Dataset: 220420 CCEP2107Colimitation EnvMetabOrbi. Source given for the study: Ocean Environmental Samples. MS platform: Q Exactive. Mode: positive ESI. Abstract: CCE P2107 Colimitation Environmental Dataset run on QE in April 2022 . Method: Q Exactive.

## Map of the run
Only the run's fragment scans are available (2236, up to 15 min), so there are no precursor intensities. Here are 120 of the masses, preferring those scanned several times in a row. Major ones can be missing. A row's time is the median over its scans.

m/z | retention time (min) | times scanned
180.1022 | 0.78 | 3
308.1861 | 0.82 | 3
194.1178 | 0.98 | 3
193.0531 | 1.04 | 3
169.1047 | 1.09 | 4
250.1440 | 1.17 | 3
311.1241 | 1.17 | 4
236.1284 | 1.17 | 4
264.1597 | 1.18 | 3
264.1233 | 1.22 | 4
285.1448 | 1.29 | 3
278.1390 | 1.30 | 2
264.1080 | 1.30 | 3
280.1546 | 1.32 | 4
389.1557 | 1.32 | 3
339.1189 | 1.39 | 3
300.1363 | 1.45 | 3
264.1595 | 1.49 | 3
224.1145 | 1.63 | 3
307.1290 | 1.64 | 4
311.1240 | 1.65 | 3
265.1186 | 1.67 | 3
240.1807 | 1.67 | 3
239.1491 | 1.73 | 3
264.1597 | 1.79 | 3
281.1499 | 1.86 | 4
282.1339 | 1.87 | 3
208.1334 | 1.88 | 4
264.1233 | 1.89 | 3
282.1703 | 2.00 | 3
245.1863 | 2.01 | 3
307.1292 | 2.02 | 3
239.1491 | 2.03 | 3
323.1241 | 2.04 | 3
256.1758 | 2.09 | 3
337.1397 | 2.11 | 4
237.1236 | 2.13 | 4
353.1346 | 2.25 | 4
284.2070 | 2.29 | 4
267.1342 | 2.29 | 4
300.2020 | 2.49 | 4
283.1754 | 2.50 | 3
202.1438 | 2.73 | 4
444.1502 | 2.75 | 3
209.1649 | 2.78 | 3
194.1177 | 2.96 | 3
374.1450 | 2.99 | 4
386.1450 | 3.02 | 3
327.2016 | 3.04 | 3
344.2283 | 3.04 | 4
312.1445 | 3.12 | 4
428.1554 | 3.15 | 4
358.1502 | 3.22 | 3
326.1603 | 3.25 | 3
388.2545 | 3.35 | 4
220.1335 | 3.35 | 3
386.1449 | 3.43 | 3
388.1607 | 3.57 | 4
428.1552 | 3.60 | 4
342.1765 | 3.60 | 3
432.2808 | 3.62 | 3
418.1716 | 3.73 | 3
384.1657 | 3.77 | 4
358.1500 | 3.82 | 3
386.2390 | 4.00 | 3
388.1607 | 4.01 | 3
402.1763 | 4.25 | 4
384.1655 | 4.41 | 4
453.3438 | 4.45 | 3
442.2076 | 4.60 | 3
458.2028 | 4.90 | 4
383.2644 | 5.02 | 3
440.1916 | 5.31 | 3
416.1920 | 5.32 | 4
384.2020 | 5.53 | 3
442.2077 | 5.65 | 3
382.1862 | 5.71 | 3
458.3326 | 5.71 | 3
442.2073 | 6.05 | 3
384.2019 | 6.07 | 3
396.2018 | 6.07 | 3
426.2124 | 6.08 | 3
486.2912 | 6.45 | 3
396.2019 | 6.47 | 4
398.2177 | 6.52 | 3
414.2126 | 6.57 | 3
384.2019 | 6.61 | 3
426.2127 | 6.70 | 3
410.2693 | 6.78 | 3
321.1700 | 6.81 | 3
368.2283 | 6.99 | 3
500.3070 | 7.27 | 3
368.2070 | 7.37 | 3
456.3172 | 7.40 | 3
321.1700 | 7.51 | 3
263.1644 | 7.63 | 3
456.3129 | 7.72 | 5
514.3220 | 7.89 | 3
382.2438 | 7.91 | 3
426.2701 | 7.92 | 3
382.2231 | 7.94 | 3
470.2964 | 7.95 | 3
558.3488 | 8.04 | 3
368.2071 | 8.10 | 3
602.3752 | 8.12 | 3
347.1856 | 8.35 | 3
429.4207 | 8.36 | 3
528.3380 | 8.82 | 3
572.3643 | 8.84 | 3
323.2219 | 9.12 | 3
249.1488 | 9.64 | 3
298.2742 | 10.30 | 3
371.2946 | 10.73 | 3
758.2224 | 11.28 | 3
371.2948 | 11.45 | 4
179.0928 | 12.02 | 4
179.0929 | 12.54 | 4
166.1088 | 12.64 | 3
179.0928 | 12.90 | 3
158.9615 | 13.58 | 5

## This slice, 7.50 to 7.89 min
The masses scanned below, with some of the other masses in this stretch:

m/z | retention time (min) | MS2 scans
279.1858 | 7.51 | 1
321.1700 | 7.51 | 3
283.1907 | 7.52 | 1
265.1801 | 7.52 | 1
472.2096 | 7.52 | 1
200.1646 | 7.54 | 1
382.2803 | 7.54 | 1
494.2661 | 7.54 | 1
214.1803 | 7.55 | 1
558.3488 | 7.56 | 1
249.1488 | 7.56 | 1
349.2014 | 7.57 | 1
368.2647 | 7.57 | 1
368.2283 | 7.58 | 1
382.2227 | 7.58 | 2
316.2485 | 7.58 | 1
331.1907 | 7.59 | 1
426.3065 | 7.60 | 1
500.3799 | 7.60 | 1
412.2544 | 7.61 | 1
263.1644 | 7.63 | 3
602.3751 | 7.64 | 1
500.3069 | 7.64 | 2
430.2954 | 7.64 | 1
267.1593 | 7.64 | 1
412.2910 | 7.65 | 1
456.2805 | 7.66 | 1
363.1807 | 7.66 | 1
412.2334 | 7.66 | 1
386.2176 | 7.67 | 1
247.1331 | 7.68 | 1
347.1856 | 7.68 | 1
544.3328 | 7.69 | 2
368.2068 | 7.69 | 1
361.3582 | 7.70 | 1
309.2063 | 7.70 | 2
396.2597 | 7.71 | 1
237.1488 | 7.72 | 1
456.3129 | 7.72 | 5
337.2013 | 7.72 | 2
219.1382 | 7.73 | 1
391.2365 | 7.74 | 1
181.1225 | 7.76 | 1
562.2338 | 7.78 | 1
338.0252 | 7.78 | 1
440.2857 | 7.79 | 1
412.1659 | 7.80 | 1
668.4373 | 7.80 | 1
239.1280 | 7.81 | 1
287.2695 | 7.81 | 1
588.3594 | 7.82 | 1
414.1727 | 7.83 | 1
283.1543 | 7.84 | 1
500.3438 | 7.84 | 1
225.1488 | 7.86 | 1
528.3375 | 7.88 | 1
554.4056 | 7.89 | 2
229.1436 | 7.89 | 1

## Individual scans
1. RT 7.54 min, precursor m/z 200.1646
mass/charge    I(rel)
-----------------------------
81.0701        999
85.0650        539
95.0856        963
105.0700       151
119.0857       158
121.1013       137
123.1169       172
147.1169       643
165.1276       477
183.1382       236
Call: Ion formula C11H22NO2+; adduct and structure open.
Annotated peaks:
m/z 183.1382 C11H19O2+ (NH3 lost)
m/z 165.1276 C11H17O+ (H2O + NH3 lost)
m/z 147.1169 C11H15+ (2 H2O + NH3 lost)
m/z 123.1169 C9H15+ (C2H7NO2 lost)
m/z 121.1013 C9H13+
m/z 119.0857 C9H11+
m/z 105.0700 C8H9+
m/z 95.0856 C7H11+ (C4H11NO2 lost)
m/z 85.0650 C5H9O+ (C6H13NO lost)
m/z 81.0701 C6H9+ (C5H13NO2 lost)

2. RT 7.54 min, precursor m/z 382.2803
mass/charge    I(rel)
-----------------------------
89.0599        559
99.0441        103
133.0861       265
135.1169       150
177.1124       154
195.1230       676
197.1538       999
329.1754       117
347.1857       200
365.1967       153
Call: Likely formula C18H36O7 ([M+NH4]+, ion C18H40NO7+).
Annotated peaks:
m/z 197.1538 C12H21O2+
m/z 195.1230 C8H19O5+ (C10H21NO2 lost)
m/z 177.1124 C8H17O4+
m/z 135.1169 C10H15+
m/z 133.0861 C6H13O3+
m/z 99.0441 C5H7O2+
m/z 89.0599 C4H9O2+

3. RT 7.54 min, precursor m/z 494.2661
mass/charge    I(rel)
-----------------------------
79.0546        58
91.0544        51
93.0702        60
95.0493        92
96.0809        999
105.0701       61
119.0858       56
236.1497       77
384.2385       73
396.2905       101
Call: Fragments with one fitting formula: 119.0858 C9H11+, 105.0701 C8H9+, 96.0809 C6H10N+, 95.0493 C6H7O+, 93.0702 C7H9+, 91.0544 C7H7+, 79.0546 C6H7+. Ranked ion formulas (unconfirmed): C26H41NO6P+, score 0.13. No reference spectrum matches.

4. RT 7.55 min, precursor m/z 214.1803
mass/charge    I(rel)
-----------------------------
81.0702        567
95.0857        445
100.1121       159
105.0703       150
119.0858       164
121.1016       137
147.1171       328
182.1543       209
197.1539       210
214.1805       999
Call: Ion formula C12H24NO2+; adduct and structure open.
Annotated peaks:
m/z 214.1805 C12H24NO2+ (precursor)
m/z 197.1539 C12H21O2+ (NH3 lost)
m/z 182.1543 C11H20NO+ (CH4O lost)
m/z 147.1171 C11H15+
m/z 121.1016 C9H13+
m/z 119.0858 C9H11+
m/z 105.0703 C8H9+
m/z 100.1121 C6H14N+ (C6H10O2 lost)
m/z 95.0857 C7H11+ (C5H13NO2 lost)
m/z 81.0702 C6H9+ (C6H15NO2 lost)

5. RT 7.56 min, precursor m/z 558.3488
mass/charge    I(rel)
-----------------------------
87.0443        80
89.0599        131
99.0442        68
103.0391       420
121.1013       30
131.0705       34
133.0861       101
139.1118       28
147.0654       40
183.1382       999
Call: Likely formula C25H48O12 ([M+NH4]+, ion C25H52NO12+).
Annotated peaks:
m/z 183.1382 C11H19O2+
m/z 133.0861 C6H13O3+
m/z 103.0391 C4H7O3+
m/z 99.0442 C5H7O2+
m/z 89.0599 C4H9O2+
m/z 87.0443 C4H7O2+

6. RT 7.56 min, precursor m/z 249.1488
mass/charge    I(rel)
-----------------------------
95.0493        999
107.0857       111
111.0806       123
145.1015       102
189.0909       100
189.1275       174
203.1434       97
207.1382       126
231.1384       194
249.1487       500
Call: Likely formula C15H20O3 ([M+H]+, ion C15H21O3+).
Annotated peaks:
m/z 249.1487 C15H21O3+ (precursor)
m/z 231.1384 C15H19O2+ (H2O lost)
m/z 207.1382 C13H19O2+ (C2H2O lost)
m/z 203.1434 C14H19O+ (CH2O2 lost)
m/z 189.1275 C13H17O+ (C2H4O2 lost)
m/z 189.0909 C12H13O2+ (C3H8O lost)
m/z 145.1015 C11H13+ (C4H8O3 lost)
m/z 111.0806 C7H11O+ (C8H10O2 lost)
m/z 107.0857 C8H11+ (C7H10O3 lost)
m/z 95.0493 C6H7O+ (C9H14O2 lost)

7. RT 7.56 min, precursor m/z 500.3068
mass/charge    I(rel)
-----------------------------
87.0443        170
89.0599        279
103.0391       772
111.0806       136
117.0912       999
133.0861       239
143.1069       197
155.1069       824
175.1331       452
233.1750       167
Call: Likely formula C22H42O11 ([M+NH4]+, ion C22H46NO11+).
Annotated peaks:
m/z 233.1750 C12H25O4+
m/z 175.1331 C9H19O3+
m/z 155.1069 C9H15O2+
m/z 143.1069 C8H15O2+
m/z 133.0861 C6H13O3+
m/z 117.0912 C6H13O2+
m/z 111.0806 C7H11O+
m/z 103.0391 C4H7O3+
m/z 89.0599 C4H9O2+
m/z 87.0443 C4H7O2+

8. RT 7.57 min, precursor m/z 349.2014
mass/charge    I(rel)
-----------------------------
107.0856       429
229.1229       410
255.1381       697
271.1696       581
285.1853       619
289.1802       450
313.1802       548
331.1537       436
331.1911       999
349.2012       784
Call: Likely formula C20H28O5 ([M+H]+, ion C20H29O5+).
Annotated peaks:
m/z 349.2012 C20H29O5+ (precursor)
m/z 331.1911 C20H27O4+ (H2O lost)
m/z 313.1802 C20H25O3+ (2 H2O lost)
m/z 289.1802 C18H25O3+ (C2H4O2 lost)
m/z 285.1853 C19H25O2+ (CH2O2 + H2O lost)
m/z 271.1696 C18H23O2+ (C2H6O3 lost)
m/z 255.1381 C17H19O2+
m/z 229.1229 C15H17O2+ (C5H12O3 lost)
m/z 107.0856 C8H11+

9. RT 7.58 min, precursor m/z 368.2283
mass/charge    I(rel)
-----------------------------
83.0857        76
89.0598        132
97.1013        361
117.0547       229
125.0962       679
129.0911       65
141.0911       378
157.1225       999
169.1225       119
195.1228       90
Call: Likely formula C16H30O8 ([M+NH4]+, ion C16H34NO8+).
Annotated peaks:
m/z 195.1228 C8H19O5+ (C8H15NO3 lost)
m/z 169.1225 C10H17O2+
m/z 157.1225 C9H17O2+
m/z 141.0911 C8H13O2+
m/z 129.0911 C7H13O2+
m/z 125.0962 C8H13O+
m/z 117.0547 C5H9O3+
m/z 97.1013 C7H13+
m/z 89.0598 C4H9O2+
m/z 83.0857 C6H11+

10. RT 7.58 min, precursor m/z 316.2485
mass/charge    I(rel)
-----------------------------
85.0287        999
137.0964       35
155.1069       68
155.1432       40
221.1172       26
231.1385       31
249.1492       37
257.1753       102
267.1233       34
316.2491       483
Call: acylcarnitine; CAR 10:0; C17H33NO4; [M+H]+.
Annotated peaks:
m/z 316.2491 C17H34NO4+ (precursor)
m/z 257.1753 C14H25O4+ (C3H9N lost)
m/z 155.1432 C10H19O+ (C7H15NO3 lost)
m/z 155.1069 C9H15O2+ (C8H19NO2 lost)
m/z 85.0287 C4H5O2+

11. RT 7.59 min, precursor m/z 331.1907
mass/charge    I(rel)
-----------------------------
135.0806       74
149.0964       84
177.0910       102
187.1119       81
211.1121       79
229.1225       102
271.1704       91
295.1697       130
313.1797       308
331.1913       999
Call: Appears at about the same time as scan 8, and together they fit one molecule, C20H28O5, as [M+H]+ there and [M+H-H2O]+ here. The ion is then C20H27O4+.
Annotated peaks:
m/z 331.1913 C20H27O4+ (precursor)
m/z 313.1797 C20H25O3+ (H2O lost)
m/z 295.1697 C20H23O2+ (2 H2O lost)
m/z 271.1704 C18H23O2+ (C2H4O2 lost)
m/z 229.1225 C15H17O2+ (C5H10O2 lost)
m/z 211.1121 C15H15O+ (C5H12O3 lost)
m/z 187.1119 C13H15O+ (C7H12O3 lost)
m/z 177.0910 C11H13O2+ (C9H14O2 lost)
m/z 149.0964 C10H13O+ (C10H14O3 lost)
m/z 135.0806 C9H11O+ (C11H16O3 lost)

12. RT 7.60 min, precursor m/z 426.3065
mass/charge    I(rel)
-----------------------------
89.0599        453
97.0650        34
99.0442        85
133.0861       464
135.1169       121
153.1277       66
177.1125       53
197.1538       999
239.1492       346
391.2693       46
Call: Likely formula C20H40O8 ([M+NH4]+, ion C20H44NO8+).
Annotated peaks:
m/z 391.2693 C20H39O7+ (H2O + NH3 lost)
m/z 239.1492 C10H23O6+ (C10H21NO2 lost)
m/z 197.1538 C12H21O2+
m/z 177.1125 C8H17O4+
m/z 153.1277 C10H17O+
m/z 135.1169 C10H15+
m/z 133.0861 C6H13O3+
m/z 99.0442 C5H7O2+
m/z 89.0599 C4H9O2+

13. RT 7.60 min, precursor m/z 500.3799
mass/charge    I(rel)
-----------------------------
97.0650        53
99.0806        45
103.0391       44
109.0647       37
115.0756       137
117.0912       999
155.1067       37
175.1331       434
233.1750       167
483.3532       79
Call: Likely PPG (8), CC(O)COC(C)COC(C)COC(C)COC(C)COC(C)COC(C)COC(C)CO (C24H50O9, [M+NH4]+). Likely class: Organooxygen compounds.
Possible structures for C24H50O9 [M+NH4]+ (probability):
PPG (8), CC(O)COC(C)COC(C)COC(C)COC(C)COC(C)COC(C)COC(C)CO 0.74
OCCCOCCCOCCCOCCCOCCCOCCCOCCCOCCCO 0.05
CC(O)COC(C)COC(C)COC(C)COCC(C)OCC(C)OCC(C)OCC(C)O 0.04
something else 0.17
Annotated peaks:
m/z 483.3532 C24H51O9+ (NH3 lost)
m/z 233.1750 C12H25O4+
m/z 175.1331 C9H19O3+
m/z 117.0912 C6H13O2+
m/z 115.0756 C6H11O2+
m/z 103.0391 C4H7O3+
m/z 99.0806 C6H11O+
m/z 97.0650 C6H9O+

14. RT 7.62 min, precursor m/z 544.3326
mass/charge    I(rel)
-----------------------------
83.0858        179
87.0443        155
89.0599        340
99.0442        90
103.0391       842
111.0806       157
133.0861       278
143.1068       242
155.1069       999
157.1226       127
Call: Likely formula C24H46O12 ([M+NH4]+, ion C24H50NO12+). Likely class: Carboxylic acids and derivatives.
Annotated peaks:
m/z 157.1226 C9H17O2+
m/z 155.1069 C9H15O2+
m/z 143.1068 C8H15O2+
m/z 133.0861 C6H13O3+
m/z 111.0806 C7H11O+
m/z 103.0391 C4H7O3+
m/z 99.0442 C5H7O2+
m/z 89.0599 C4H9O2+
m/z 87.0443 C4H7O2+
m/z 83.0858 C6H11+

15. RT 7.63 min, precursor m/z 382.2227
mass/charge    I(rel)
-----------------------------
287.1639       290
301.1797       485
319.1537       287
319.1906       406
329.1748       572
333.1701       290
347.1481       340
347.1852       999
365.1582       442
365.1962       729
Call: Likely formula C20H28O6 ([M+NH4]+, ion C20H32NO6+).
Annotated peaks:
m/z 365.1962 C20H29O6+ (NH3 lost)
m/z 347.1852 C20H27O5+ (H2O + NH3 lost)
m/z 333.1701 C19H25O5+
m/z 329.1748 C20H25O4+ (2 H2O + NH3 lost)
m/z 319.1906 C19H27O4+ (CH5NO2 lost)
m/z 319.1537 C18H23O5+
m/z 301.1797 C19H25O3+
m/z 287.1639 C18H23O3+

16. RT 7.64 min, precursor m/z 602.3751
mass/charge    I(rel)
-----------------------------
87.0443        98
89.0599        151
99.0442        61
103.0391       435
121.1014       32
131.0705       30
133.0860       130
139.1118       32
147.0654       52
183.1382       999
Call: Likely formula C27H52O13 ([M+NH4]+, ion C27H56NO13+).
Annotated peaks:
m/z 183.1382 C11H19O2+
m/z 147.0654 C6H11O4+
m/z 133.0860 C6H13O3+
m/z 103.0391 C4H7O3+
m/z 99.0442 C5H7O2+
m/z 89.0599 C4H9O2+
m/z 87.0443 C4H7O2+

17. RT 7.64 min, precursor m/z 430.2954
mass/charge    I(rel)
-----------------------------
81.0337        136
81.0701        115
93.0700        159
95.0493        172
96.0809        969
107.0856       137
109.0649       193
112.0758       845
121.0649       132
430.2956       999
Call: Ion formula C26H40NO4+; adduct and structure open.
Annotated peaks:
m/z 430.2956 C26H40NO4+ (precursor)
m/z 121.0649 C8H9O+
m/z 112.0758 C6H10NO+
m/z 109.0649 C7H9O+
m/z 107.0856 C8H11+
m/z 96.0809 C6H10N+
m/z 95.0493 C6H7O+
m/z 93.0700 C7H9+
m/z 81.0701 C6H9+
m/z 81.0337 C5H5O+

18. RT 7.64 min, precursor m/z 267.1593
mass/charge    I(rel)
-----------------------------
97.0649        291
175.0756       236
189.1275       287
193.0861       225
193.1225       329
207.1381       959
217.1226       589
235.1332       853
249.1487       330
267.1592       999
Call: Ion formula C15H23O4+; adduct and structure open.
Annotated peaks:
m/z 267.1592 C15H23O4+ (precursor)
m/z 249.1487 C15H21O3+ (H2O lost)
m/z 235.1332 C14H19O3+ (CH4O lost)
m/z 217.1226 C14H17O2+
m/z 207.1381 C13H19O2+ (C2H4O2 lost)
m/z 193.1225 C12H17O2+ (C3H6O2 lost)
m/z 193.0861 C11H13O3+ (C4H10O lost)
m/z 189.1275 C13H17O+ (C2H6O3 lost)
m/z 97.0649 C6H9O+ (C9H14O3 lost)

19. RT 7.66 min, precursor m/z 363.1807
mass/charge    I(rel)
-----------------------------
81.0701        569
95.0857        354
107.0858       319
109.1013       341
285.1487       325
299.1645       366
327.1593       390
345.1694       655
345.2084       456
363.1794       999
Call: Likely formula C20H26O6 ([M+H]+, ion C20H27O6+).
Annotated peaks:
m/z 363.1794 C20H27O6+ (precursor)
m/z 345.1694 C20H25O5+ (H2O lost)
m/z 327.1593 C20H23O4+ (2 H2O lost)
m/z 299.1645 C19H23O3+ (CH2O2 + H2O lost)
m/z 285.1487 C18H21O3+ (C2H6O3 lost)
m/z 109.1013 C8H13+
m/z 107.0858 C8H11+
m/z 95.0857 C7H11+
m/z 81.0701 C6H9+

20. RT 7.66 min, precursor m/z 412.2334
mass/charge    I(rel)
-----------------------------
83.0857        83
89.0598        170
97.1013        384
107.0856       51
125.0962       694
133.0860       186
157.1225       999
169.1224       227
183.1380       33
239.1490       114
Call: Likely formula C21H30O7 ([M+NH4]+, ion C21H34NO7+).
Annotated peaks:
m/z 239.1490 C10H23O6+ (C11H11NO lost)
m/z 169.1224 C10H17O2+
m/z 157.1225 C9H17O2+
m/z 133.0860 C6H13O3+
m/z 125.0962 C8H13O+
m/z 107.0856 C8H11+
m/z 97.1013 C7H13+
m/z 89.0598 C4H9O2+
m/z 83.0857 C6H11+

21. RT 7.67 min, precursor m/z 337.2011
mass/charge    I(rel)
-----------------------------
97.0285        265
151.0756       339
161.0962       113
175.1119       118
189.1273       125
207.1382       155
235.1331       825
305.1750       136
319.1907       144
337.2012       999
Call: Ion formula C19H29O5+; adduct and structure open.
Annotated peaks:
m/z 337.2012 C19H29O5+ (precursor)
m/z 319.1907 C19H27O4+ (H2O lost)
m/z 305.1750 C18H25O4+ (CH4O lost)
m/z 235.1331 C14H19O3+ (C5H10O2 lost)
m/z 207.1382 C13H19O2+ (C6H10O3 lost)
m/z 189.1273 C13H17O+ (C6H12O4 lost)
m/z 175.1119 C12H15O+ (C7H14O4 lost)
m/z 161.0962 C11H13O+ (C8H16O4 lost)
m/z 151.0756 C9H11O2+ (C10H18O3 lost)
m/z 97.0285 C5H5O2+

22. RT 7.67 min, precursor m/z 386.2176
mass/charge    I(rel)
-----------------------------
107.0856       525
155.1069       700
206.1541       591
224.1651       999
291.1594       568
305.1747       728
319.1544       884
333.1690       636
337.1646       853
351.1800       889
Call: Likely formula C19H31NO7 ([M+H]+, ion C19H32NO7+).
Annotated peaks:
m/z 351.1800 C19H27O6+ (H2O + NH3 lost)
m/z 337.1646 C18H25O6+
m/z 319.1544 C18H23O5+
m/z 305.1747 C18H25O4+
m/z 291.1594 C17H23O4+
m/z 224.1651 C13H22NO2+ (C6H10O5 lost)
m/z 206.1541 C13H20NO+ (C6H12O6 lost)
m/z 155.1069 C9H15O2+
m/z 107.0856 C8H11+

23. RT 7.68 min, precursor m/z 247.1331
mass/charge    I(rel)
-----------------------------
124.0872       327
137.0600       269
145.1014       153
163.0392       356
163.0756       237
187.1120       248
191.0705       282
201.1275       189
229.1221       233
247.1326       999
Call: Ion formula C15H19O3+; adduct and structure open.
Annotated peaks:
m/z 247.1326 C15H19O3+ (precursor)
m/z 229.1221 C15H17O2+ (H2O lost)
m/z 201.1275 C14H17O+ (CH2O2 lost)
m/z 191.0705 C11H11O3+ (C4H8 lost)
m/z 187.1120 C13H15O+ (C2H4O2 lost)
m/z 163.0756 C10H11O2+ (C5H8O lost)
m/z 163.0392 C9H7O3+ (C6H12 lost)
m/z 145.1014 C11H13+ (C4H6O3 lost)
m/z 137.0600 C8H9O2+ (C7H10O lost)

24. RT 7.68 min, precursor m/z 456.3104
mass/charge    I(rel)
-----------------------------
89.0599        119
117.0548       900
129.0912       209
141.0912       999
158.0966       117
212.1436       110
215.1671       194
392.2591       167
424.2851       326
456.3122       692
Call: Tentative composition C28H42NO4+. This scan alone may not settle the call.
Annotated peaks:
m/z 456.3122 C28H42NO4+ (precursor)
m/z 424.2851 C27H38NO3+ (CH4O lost)
m/z 392.2591 C26H34NO2+
m/z 215.1671 C15H21N+•
m/z 212.1436 C15H18N+
m/z 158.0966 C11H12N+
m/z 141.0912 C8H13O2+
m/z 129.0912 C7H13O2+
m/z 117.0548 C5H9O3+

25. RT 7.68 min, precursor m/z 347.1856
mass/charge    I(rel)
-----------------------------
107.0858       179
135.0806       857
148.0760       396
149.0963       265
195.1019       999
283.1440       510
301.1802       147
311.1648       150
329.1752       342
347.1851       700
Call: Ion formula C20H27O5+; adduct and structure open.
Annotated peaks:
m/z 347.1851 C20H27O5+ (precursor)
m/z 329.1752 C20H25O4+ (H2O lost)
m/z 311.1648 C20H23O3+ (2 H2O lost)
m/z 301.1802 C19H25O3+ (CH2O2 lost)
m/z 195.1019 C11H15O3+ (C9H12O2 lost)
m/z 149.0963 C10H13O+ (C10H14O4 lost)
m/z 135.0806 C9H11O+
m/z 107.0858 C8H11+

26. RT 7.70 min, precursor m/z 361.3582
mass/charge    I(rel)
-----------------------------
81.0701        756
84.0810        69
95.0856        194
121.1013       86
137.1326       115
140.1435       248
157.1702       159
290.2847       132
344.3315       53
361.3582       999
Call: Likely formula C24H44N2 ([M+H]+, ion C24H45N2+).
Possible structures for C24H44N2 [M+H]+ (probability):
CC(C)=CCCC(C)=CCCC(C)=CCN(CC=C(C)C)CCCCN (in silico) 0.21
something else 0.79
Annotated peaks:
m/z 361.3582 C24H45N2+ (precursor)
m/z 344.3315 C24H42N+ (NH3 lost)
m/z 290.2847 C20H36N+ (C4H9N lost)
m/z 157.1702 C9H21N2+
m/z 140.1435 C9H18N+
m/z 137.1326 C10H17+
m/z 121.1013 C9H13+
m/z 95.0856 C7H11+
m/z 84.0810 C5H10N+
m/z 81.0701 C6H9+

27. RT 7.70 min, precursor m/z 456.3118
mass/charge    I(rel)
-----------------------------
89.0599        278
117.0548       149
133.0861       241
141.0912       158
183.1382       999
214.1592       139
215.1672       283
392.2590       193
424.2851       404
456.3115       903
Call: Tentative composition C28H42NO4+. This scan alone may not settle the call.
Annotated peaks:
m/z 456.3115 C28H42NO4+ (precursor)
m/z 424.2851 C27H38NO3+ (CH4O lost)
m/z 392.2590 C26H34NO2+
m/z 215.1672 C15H21N+•
m/z 214.1592 C15H20N+
m/z 183.1382 C11H19O2+
m/z 141.0912 C8H13O2+
m/z 117.0548 C5H9O3+

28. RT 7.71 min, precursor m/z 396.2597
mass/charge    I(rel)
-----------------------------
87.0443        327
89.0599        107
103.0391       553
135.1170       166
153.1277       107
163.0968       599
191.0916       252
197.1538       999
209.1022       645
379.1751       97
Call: Likely formula C18H34O8 ([M+NH4]+, ion C18H38NO8+).
Annotated peaks:
m/z 209.1022 C8H17O6+ (C10H21NO2 lost)
m/z 197.1538 C12H21O2+
m/z 191.0916 C8H15O5+
m/z 163.0968 C7H15O4+
m/z 153.1277 C10H17O+
m/z 135.1170 C10H15+
m/z 103.0391 C4H7O3+
m/z 89.0599 C4H9O2+
m/z 87.0443 C4H7O2+

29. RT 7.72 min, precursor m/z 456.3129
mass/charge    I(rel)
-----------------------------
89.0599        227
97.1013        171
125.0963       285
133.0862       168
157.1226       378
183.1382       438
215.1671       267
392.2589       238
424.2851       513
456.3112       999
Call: Tentative composition C28H42NO4+. This scan alone may not settle the call.
Annotated peaks:
m/z 456.3112 C28H42NO4+ (precursor)
m/z 424.2851 C27H38NO3+ (CH4O lost)
m/z 392.2589 C26H34NO2+
m/z 215.1671 C15H21N+•
m/z 183.1382 C11H19O2+
m/z 157.1226 C9H17O2+
m/z 125.0963 C8H13O+
m/z 97.1013 C7H13+

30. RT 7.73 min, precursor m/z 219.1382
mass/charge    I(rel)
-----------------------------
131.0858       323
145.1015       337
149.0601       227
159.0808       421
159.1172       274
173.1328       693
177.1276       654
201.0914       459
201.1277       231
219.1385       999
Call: Ion formula C14H19O2+; adduct and structure open.
Annotated peaks:
m/z 219.1385 C14H19O2+ (precursor)
m/z 201.1277 C14H17O+ (H2O lost)
m/z 177.1276 C12H17O+ (C2H2O lost)
m/z 173.1328 C13H17+ (CH2O2 lost)
m/z 159.1172 C12H15+ (C2H4O2 lost)
m/z 159.0808 C11H11O+ (C3H8O lost)
m/z 149.0601 C9H9O2+ (C5H10 lost)
m/z 145.1015 C11H13+ (C3H6O2 lost)
m/z 131.0858 C10H11+ (C4H8O2 lost)

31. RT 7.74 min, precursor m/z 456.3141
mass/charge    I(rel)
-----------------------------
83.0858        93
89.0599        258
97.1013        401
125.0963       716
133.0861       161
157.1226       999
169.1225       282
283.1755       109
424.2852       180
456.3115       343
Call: Fragments with one fitting formula: 169.1225 C10H17O2+, 157.1226 C9H17O2+, 133.0861 C6H13O3+, 125.0963 C8H13O+, 97.1013 C7H13+, 89.0599 C4H9O2+, 83.0858 C6H11+. Commonly read as 133.0861 (polyethylene glycol unit), 89.0599 (polyethylene glycol unit), though other structures fit. Formula: undetermined. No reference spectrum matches.

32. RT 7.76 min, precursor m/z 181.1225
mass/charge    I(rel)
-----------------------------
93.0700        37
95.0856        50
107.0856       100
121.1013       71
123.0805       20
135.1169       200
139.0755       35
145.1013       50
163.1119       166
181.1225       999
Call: C11H16O2, seen as [M+H]+. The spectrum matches Dihydroactinidiolide, CC1(C)CCCC2(C)OC(=O)C=C12 (MSI level 2). Isomers are not excluded. (Organoheterocyclic compounds > Benzofurans).
Annotated peaks:
m/z 181.1225 C11H17O2+ (precursor)
m/z 163.1119 C11H15O+ (H2O lost)
m/z 145.1013 C11H13+ (2 H2O lost)
m/z 139.0755 C8H11O2+ (C3H6 lost)
m/z 135.1169 C10H15+ (CH2O2 lost)
m/z 123.0805 C8H11O+ (C3H6O lost)
m/z 121.1013 C9H13+ (C2H4O2 lost)
m/z 107.0856 C8H11+ (C3H6O2 lost)
m/z 95.0856 C7H11+ (C4H6O2 lost)
m/z 93.0700 C7H9+ (C4H8O2 lost)

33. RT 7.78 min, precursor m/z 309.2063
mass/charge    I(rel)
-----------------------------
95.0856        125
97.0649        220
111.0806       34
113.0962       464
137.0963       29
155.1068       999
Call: Ion formula C18H29O4+; adduct and structure open. Likely class: Organooxygen compounds.
Annotated peaks:
m/z 155.1068 C9H15O2+ (C9H14O2 lost)
m/z 113.0962 C7H13O+ (C11H16O3 lost)
m/z 97.0649 C6H9O+
m/z 95.0856 C7H11+

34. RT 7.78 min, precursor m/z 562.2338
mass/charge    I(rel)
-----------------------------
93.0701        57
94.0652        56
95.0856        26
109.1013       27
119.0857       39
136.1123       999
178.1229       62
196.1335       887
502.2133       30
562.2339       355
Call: Ranked ion formulas (unconfirmed): C21H40NO16+, score 0.57; C34H32N3O5+, score 0.15. If C21H40NO16+: assigned product ions: 196.1335 C11H18NO2+, 178.1229 C11H16NO+, 136.1123 C9H14N+, 94.0652 C6H8N+, 93.0701 C7H9+. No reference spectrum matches.

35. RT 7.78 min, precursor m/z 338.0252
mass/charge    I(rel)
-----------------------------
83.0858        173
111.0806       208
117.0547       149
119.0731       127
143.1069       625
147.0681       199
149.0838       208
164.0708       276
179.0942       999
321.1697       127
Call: Fragments with one fitting formula: 117.0547 C5H9O3+, 111.0806 C7H11O+, 83.0858 C6H11+. Formula: undetermined. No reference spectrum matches.

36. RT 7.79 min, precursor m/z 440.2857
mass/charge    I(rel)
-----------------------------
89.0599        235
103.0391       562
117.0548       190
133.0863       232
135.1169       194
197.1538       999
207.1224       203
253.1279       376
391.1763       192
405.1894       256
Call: Likely formula C20H38O9 ([M+NH4]+, ion C20H42NO9+). This scan alone may not settle the call.
Annotated peaks:
m/z 253.1279 C10H21O7+ (C10H21NO2 lost)
m/z 207.1224 C9H19O5+
m/z 197.1538 C12H21O2+
m/z 135.1169 C10H15+
m/z 133.0863 C6H13O3+
m/z 117.0548 C5H9O3+
m/z 103.0391 C4H7O3+
m/z 89.0599 C4H9O2+

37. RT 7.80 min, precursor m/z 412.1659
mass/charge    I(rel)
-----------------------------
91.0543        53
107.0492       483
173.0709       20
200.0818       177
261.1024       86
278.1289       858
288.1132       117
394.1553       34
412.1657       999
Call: [M+H]+ of Coelenteramide (C25H21N3O3); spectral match. O=C(Cc1ccc(O)cc1)Nc1ncc(-c2ccc(O)cc2)nc1Cc1ccccc1 Isomers are not excluded. (Benzenoids > Benzene and substituted derivatives).
Annotated peaks:
m/z 412.1657 C25H22N3O3+ (precursor)
m/z 394.1553 C25H20N3O2+ (H2O lost)
m/z 288.1132 C18H14N3O+ (C7H8O2 lost)
m/z 278.1289 C17H16N3O+ from *Nc1ncc(-c2ccc(O)cc2)nc1Cc1ccccc1
m/z 261.1024 C17H13N2O+ from *c1ncc(-c2ccc(O)cc2)nc1Cc1ccccc1
m/z 200.0818 C11H10N3O+
m/z 107.0492 C7H7O+ hydroxybenzyl
m/z 91.0543 C7H7+ benzyl/tropylium

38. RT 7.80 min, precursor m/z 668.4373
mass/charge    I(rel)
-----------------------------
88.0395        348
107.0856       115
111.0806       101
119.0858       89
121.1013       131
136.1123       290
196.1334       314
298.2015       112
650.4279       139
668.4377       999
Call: Ion formula C36H62NO10+; adduct and structure open.
Annotated peaks:
m/z 668.4377 C36H62NO10+ (precursor)
m/z 650.4279 C36H60NO9+ (H2O lost)
m/z 298.2015 C16H28NO4+
m/z 196.1334 C11H18NO2+
m/z 136.1123 C9H14N+
m/z 121.1013 C9H13+
m/z 119.0858 C9H11+
m/z 111.0806 C7H11O+
m/z 107.0856 C8H11+
m/z 88.0395 C3H6NO2+

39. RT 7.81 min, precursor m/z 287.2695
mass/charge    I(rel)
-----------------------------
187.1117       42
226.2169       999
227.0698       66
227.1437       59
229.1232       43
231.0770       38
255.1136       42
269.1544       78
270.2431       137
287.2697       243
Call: Likely formula C16H34N2O2 ([M+H]+, ion C16H35N2O2+). This scan alone may not settle the call.
Possible structures for C16H34N2O2 [M+H]+ (probability):
N-[2-(2-hydroxyethylamino)ethyl]dodecanamide, CCCCCCCCCCCC(=O)NCCNCCO 0.21
something else 0.79
Annotated peaks:
m/z 287.2697 C16H35N2O2+ (precursor)
m/z 270.2431 C16H32NO2+ (NH3 lost)
m/z 226.2169 C14H28NO+ (C2H7NO lost)

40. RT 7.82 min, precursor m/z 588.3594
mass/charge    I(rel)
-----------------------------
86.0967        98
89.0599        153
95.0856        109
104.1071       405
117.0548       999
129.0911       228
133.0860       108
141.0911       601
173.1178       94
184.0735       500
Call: Fragments with one fitting formula: 173.1178 C9H17O3+, 141.0911 C8H13O2+, 133.0860 C6H13O3+, 129.0911 C7H13O2+, 117.0548 C5H9O3+, 104.1071 C5H14NO+, 95.0856 C7H11+, 89.0599 C4H9O2+, 86.0967 C5H12N+. Commonly read as 104.1071 (choline), 89.0599 (polyethylene glycol unit), though other structures fit. Formula: undetermined. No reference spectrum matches.

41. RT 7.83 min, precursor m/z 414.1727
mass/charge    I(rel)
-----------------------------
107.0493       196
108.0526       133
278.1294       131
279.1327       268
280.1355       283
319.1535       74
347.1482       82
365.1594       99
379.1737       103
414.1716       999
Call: Fragments with one fitting formula: 107.0493 C7H7O+. Formula: undetermined. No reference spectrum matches.

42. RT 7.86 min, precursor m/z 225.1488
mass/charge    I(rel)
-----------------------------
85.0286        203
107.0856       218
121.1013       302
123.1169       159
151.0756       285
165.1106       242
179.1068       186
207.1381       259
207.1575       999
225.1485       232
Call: Likely formula C13H20O3 ([M+H]+, ion C13H21O3+).
Annotated peaks:
m/z 225.1485 C13H21O3+ (precursor)
m/z 207.1381 C13H19O2+ (H2O lost)
m/z 179.1068 C11H15O2+ (C2H6O lost)
m/z 151.0756 C9H11O2+ (C4H10O lost)
m/z 123.1169 C9H15+ (C4H6O3 lost)
m/z 121.1013 C9H13+ (C4H8O3 lost)
m/z 107.0856 C8H11+ (C5H10O3 lost)
m/z 85.0286 C4H5O2+ (C9H16O lost)

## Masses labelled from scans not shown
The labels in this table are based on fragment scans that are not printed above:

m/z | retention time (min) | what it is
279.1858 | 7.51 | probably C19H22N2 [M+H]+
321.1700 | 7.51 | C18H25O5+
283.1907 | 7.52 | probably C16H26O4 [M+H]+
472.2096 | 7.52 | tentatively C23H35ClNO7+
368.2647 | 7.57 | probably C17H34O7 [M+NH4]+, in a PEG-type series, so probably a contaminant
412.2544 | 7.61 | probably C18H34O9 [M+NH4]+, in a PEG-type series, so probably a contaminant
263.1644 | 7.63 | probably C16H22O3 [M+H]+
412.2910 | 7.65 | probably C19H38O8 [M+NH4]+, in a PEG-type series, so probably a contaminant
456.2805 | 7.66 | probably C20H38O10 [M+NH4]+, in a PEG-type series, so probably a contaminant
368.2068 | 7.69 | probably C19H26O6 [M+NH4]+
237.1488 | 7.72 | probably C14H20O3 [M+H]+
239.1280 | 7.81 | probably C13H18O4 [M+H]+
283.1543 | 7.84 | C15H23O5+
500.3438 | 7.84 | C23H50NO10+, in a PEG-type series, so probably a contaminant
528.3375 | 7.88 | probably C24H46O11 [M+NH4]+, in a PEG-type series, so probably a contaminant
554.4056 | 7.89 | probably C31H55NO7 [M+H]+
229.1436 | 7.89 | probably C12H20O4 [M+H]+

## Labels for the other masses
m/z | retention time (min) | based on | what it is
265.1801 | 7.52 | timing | probably [M+H-H2O]+ of the molecule that gives 283.1907 (C16H26O4)
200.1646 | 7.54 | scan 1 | C11H22NO2+
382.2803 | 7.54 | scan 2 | probably C18H36O7 [M+NH4]+
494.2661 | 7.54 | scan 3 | not assigned
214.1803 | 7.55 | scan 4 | C12H24NO2+
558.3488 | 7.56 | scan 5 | probably C25H48O12 [M+NH4]+, in a PEG-type series, so probably a contaminant
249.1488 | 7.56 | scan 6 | probably C15H20O3 [M+H]+
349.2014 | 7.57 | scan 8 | probably C20H28O5 [M+H]+
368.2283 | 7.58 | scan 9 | probably C16H30O8 [M+NH4]+, in a PEG-type series, so probably a contaminant
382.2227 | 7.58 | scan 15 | probably C20H28O6 [M+NH4]+
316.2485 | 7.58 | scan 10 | CAR 10:0, C17H33NO4 [M+H]+
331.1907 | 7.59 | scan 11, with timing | probably [M+H-H2O]+ of the molecule that gives 349.2014 (C20H28O5)
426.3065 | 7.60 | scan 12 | probably C20H40O8 [M+NH4]+
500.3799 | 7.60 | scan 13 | likely PPG (8), C24H50O9 [M+NH4]+, usually a lab contaminant
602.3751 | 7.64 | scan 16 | probably C27H52O13 [M+NH4]+, in a PEG-type series, so probably a contaminant
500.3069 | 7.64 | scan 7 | probably C22H42O11 [M+NH4]+, in a PEG-type series, so probably a contaminant
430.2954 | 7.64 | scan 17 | C26H40NO4+
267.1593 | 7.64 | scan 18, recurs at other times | C15H23O4+ (perhaps background, or a peak's tail)
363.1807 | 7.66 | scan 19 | probably C20H26O6 [M+H]+
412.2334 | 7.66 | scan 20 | probably C21H30O7 [M+NH4]+
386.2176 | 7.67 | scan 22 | probably C19H31NO7 [M+H]+
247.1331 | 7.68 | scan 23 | C15H19O3+
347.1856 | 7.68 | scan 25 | C20H27O5+
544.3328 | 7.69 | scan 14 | probably C24H46O12 [M+NH4]+, in a PEG-type series, so probably a contaminant
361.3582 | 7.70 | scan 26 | probably C24H44N2 [M+H]+
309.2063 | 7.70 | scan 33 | C18H29O4+
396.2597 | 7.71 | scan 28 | probably C18H34O8 [M+NH4]+, in a PEG-type series, so probably a contaminant
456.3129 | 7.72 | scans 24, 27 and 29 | tentatively C28H42NO4+
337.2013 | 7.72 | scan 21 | C19H29O5+
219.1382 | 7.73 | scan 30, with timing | probably [M+H-H2O]+ of the molecule that gives 237.1488 (C14H20O3)
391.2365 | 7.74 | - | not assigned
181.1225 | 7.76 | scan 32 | putatively Dihydroactinidiolide, C11H16O2 [M+H]+
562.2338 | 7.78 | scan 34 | not assigned
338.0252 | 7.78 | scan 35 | not assigned
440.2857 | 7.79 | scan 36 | probably C20H38O9 [M+NH4]+, in a PEG-type series, so probably a contaminant
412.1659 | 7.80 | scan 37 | putatively Coelenteramide, C25H21N3O3 [M+H]+
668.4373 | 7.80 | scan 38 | C36H62NO10+
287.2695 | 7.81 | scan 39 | probably C16H34N2O2 [M+H]+
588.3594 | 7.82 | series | probably an ethoxylated polymer, in a series 44.026 Da apart in neutral mass
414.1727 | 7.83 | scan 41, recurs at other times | not assigned (perhaps background, or a peak's tail)
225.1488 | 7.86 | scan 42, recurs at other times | probably C13H20O3 [M+H]+ (perhaps background, or a peak's tail)

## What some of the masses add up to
- At 7.52 min, 2 masses probably come from one molecule, C16H26O4: 283.1907 [M+H]+ and 265.1801 [M+H-H2O]+.
- At 7.57 min, 2 masses probably come from one molecule, C20H28O5: 349.2014 [M+H]+ and 331.1907 [M+H-H2O]+.
- At 7.72 min, 2 masses probably come from one molecule, C14H20O3: 237.1488 [M+H]+ and 219.1382 [M+H-H2O]+.